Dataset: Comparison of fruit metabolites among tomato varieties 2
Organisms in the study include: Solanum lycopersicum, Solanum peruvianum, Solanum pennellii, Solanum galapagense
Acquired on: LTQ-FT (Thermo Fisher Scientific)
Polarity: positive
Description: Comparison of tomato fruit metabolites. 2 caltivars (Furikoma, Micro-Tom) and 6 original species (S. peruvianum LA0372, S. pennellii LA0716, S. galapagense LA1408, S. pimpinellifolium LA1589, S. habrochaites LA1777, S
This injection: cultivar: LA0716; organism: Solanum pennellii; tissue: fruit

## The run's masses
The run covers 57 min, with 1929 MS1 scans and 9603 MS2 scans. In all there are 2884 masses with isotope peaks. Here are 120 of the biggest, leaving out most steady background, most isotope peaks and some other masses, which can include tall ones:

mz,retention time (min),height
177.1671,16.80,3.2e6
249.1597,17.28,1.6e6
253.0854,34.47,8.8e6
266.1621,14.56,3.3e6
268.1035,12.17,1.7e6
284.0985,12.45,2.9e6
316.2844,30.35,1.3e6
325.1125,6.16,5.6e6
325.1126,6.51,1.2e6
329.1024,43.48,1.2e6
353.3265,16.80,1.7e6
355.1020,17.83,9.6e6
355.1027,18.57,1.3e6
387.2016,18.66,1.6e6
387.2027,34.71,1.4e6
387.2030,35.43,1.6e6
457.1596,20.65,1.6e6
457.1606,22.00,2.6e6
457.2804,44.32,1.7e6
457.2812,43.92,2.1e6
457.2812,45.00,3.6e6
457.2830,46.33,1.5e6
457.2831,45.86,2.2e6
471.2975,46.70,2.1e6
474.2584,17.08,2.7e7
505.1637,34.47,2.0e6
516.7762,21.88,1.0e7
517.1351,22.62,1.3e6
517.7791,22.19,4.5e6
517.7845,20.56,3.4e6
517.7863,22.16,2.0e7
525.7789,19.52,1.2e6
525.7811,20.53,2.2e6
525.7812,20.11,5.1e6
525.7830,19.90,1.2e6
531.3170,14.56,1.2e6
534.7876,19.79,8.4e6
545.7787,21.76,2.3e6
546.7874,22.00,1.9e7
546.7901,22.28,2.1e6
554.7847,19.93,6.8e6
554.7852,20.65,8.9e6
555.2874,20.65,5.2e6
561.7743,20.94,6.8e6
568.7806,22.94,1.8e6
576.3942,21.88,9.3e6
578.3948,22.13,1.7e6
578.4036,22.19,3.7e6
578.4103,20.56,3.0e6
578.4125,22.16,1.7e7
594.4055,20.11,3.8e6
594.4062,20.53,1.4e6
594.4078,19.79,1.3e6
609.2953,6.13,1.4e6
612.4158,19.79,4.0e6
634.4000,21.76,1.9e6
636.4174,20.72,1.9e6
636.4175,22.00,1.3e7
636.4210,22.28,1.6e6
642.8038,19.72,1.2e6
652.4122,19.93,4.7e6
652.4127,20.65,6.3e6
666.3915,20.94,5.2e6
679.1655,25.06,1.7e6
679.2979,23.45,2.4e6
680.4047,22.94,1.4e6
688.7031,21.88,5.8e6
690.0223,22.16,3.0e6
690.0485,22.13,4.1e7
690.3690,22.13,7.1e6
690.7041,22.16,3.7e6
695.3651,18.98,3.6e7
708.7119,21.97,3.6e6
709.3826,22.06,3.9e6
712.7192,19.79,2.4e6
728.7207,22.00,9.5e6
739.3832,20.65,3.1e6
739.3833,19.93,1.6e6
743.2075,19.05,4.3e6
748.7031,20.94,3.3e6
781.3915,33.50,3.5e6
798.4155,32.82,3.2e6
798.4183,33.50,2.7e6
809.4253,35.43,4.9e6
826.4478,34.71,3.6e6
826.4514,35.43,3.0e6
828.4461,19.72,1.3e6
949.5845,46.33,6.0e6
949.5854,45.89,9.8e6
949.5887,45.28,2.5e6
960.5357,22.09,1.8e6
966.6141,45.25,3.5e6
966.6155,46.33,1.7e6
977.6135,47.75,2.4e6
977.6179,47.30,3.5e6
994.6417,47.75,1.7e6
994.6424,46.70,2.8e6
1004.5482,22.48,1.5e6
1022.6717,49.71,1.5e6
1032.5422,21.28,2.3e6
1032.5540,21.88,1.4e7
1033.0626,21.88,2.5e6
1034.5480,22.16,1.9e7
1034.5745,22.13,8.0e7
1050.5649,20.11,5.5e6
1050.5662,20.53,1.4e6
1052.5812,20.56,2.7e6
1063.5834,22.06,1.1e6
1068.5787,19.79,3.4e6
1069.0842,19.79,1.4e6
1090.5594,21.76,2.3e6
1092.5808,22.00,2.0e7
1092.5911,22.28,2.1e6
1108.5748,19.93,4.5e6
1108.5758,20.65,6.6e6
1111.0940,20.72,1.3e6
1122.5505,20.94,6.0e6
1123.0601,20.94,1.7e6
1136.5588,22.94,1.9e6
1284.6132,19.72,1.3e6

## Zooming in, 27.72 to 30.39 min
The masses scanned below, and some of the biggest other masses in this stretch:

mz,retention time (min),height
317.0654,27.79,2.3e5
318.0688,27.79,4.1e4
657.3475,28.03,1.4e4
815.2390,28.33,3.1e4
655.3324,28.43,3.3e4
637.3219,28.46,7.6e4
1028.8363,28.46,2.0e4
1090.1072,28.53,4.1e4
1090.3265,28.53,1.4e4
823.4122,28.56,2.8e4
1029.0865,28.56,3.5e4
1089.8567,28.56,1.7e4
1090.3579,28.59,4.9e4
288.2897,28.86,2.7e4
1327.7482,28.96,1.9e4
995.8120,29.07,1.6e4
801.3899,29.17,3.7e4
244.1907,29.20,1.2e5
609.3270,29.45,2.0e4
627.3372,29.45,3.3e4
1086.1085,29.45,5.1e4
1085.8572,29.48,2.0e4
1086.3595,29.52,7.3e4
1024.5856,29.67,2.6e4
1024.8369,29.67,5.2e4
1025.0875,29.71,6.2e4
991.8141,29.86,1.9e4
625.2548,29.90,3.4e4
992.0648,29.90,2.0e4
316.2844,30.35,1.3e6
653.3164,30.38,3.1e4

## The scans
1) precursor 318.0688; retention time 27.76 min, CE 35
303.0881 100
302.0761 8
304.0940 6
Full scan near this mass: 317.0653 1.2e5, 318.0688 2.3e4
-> Best ion formula, uncertain: C16H13O7+. What was isolated is the M+1 isotope of that ion.

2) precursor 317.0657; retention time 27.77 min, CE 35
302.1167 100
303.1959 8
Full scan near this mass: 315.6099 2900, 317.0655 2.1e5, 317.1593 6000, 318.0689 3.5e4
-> Best ion formula, uncertain: C16H13O7+. A better scan would help confirm this. Much of the strong signal is not assigned to this ion.

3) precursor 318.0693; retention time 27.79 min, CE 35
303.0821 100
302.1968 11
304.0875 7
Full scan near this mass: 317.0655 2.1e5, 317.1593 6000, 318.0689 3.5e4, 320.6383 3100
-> Best ion formula, uncertain: C16H13O7+. What was isolated is the M+1 isotope of that ion.

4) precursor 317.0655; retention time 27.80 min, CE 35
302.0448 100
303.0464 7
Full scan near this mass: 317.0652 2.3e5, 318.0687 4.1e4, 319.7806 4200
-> Best ion formula, uncertain: C16H13O7+. A better scan would help confirm this.

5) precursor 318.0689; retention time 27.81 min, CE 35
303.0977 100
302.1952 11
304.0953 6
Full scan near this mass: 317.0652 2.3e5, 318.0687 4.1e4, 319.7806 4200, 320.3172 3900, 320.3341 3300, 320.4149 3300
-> Best ion formula, uncertain: C16H13O7+. What was isolated is the M+1 isotope of that ion.

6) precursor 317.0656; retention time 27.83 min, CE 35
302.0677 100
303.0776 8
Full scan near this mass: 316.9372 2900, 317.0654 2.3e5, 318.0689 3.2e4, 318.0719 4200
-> Best ion formula, uncertain: C16H13O7+. A better scan would help confirm this. Much of the strong signal is not assigned to this ion.

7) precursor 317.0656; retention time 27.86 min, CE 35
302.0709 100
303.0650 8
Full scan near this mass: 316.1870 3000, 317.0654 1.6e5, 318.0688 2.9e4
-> Best ion formula, uncertain: C16H13O7+. A better scan would help confirm this. Much of the strong signal is not assigned to this ion.

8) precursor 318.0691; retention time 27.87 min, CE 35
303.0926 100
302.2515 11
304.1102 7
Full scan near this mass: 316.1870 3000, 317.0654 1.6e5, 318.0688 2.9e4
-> Best ion formula, uncertain: C16H13O7+. What was isolated is the M+1 isotope of that ion.

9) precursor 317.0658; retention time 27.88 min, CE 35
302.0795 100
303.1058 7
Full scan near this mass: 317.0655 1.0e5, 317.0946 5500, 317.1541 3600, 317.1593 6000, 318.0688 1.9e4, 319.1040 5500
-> Best ion formula, uncertain: C16H13O7+. A better scan would help confirm this. Much of the strong signal is not assigned to this ion.

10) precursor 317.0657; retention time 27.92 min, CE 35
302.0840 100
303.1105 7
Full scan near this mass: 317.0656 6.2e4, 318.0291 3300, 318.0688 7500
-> Best ion formula, uncertain: C16H13O7+. A better scan would help confirm this. Much of the strong signal is not assigned to this ion.

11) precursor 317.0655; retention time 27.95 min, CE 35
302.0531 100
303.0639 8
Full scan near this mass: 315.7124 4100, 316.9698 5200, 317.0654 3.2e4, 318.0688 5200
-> Best ion formula, uncertain: C16H13O7+. A better scan would help confirm this. Much of the strong signal is not assigned to this ion.

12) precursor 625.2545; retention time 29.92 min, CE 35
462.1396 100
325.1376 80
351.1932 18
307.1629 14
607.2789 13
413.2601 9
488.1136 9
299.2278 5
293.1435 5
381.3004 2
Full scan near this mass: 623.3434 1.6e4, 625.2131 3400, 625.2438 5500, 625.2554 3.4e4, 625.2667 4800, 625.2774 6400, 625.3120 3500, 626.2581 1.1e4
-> Tentatively Grossamide or its isomer, COc1cc(C2Oc3c(OC)cc(C=CC(=O)NCCc4ccc(O)cc4)cc3C2C(=O)NCCc2ccc(O)cc2)ccc1O or a related isomer (C36H36N2O8, [M+H]+). A better scan would help confirm this.
Chance of each structure for C36H36N2O8 [M+H]+:
- Grossamide or its isomer, COc1cc(C2Oc3c(OC)cc(C=CC(=O)NCCc4ccc(O)cc4)cc3C2C(=O)NCCc2ccc(O)cc2)ccc1O 0.27
- Heliotropamide, COc1cc(C=C2C(=O)N(CCc3ccc(O)cc3)C(c3ccc(O)c(OC)c3)C2C(=O)NCCc2ccc(O)cc2)ccc1O 0.04
- COc1ccc(C2Oc3c(O)cc(C=CC(=O)NCCc4ccc(O)cc4)cc3C2C(=O)NCCc2ccc(O)cc2)cc1OC 0.04
- COc1cc(O)cc(C2Oc3c(OC)cc(C=CC(=O)NCCc4ccc(O)cc4)cc3C2C(=O)NCCc2ccc(O)cc2)c1 0.03
- something else 0.62

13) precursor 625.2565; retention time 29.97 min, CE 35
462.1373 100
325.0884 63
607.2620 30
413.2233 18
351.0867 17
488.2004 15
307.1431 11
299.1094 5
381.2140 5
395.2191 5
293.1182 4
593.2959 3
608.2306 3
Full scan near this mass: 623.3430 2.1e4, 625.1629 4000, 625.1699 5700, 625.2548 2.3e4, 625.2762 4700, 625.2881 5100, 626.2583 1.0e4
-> Tentatively Grossamide or its isomer, COc1cc(C2Oc3c(OC)cc(C=CC(=O)NCCc4ccc(O)cc4)cc3C2C(=O)NCCc2ccc(O)cc2)ccc1O or a related isomer (C36H36N2O8, [M+H]+). A better scan would help confirm this.
Chance of each structure for C36H36N2O8 [M+H]+:
- Grossamide or its isomer, COc1cc(C2Oc3c(OC)cc(C=CC(=O)NCCc4ccc(O)cc4)cc3C2C(=O)NCCc2ccc(O)cc2)ccc1O 0.27
- Heliotropamide, COc1cc(C=C2C(=O)N(CCc3ccc(O)cc3)C(c3ccc(O)c(OC)c3)C2C(=O)NCCc2ccc(O)cc2)ccc1O 0.04
- COc1ccc(C2Oc3c(O)cc(C=CC(=O)NCCc4ccc(O)cc4)cc3C2C(=O)NCCc2ccc(O)cc2)cc1OC 0.04
- COc1cc(O)cc(C2Oc3c(OC)cc(C=CC(=O)NCCc4ccc(O)cc4)cc3C2C(=O)NCCc2ccc(O)cc2)c1 0.03
- something else 0.62

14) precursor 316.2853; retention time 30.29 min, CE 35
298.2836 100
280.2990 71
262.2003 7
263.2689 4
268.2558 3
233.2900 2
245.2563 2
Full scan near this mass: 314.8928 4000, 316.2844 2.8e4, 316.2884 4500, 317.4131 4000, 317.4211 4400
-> Best ion formula, uncertain: C18H38NO3+. A better scan would help confirm this. Much of the strong signal is not assigned to this ion.

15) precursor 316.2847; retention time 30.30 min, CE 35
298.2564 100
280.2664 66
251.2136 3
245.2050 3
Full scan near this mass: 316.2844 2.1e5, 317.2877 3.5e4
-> Best ion formula, uncertain: C18H38NO3+. A better scan would help confirm this. Much of the strong signal is not assigned to this ion.

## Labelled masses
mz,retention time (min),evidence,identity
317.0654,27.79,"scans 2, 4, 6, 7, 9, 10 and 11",tentatively C16H13O7+ (the spectrum may be mixed)
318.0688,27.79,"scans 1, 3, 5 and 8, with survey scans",probably an isotope peak of 317.0654
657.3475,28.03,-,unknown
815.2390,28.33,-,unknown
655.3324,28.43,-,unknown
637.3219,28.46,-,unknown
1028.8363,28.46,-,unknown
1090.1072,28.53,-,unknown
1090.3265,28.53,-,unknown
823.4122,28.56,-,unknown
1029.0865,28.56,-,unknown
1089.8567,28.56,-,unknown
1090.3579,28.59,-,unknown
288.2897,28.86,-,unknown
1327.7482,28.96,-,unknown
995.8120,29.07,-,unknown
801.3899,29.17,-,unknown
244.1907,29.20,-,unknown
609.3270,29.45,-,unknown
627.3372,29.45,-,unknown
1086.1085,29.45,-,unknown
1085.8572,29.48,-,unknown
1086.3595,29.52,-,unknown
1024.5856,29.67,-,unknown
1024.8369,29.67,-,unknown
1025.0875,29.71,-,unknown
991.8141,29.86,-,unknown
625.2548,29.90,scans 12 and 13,"tentatively Grossamide or its isomer, C36H36N2O8 [M+H]+"
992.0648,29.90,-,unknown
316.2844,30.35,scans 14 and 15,tentatively C18H38NO3+ (the spectrum may be mixed)
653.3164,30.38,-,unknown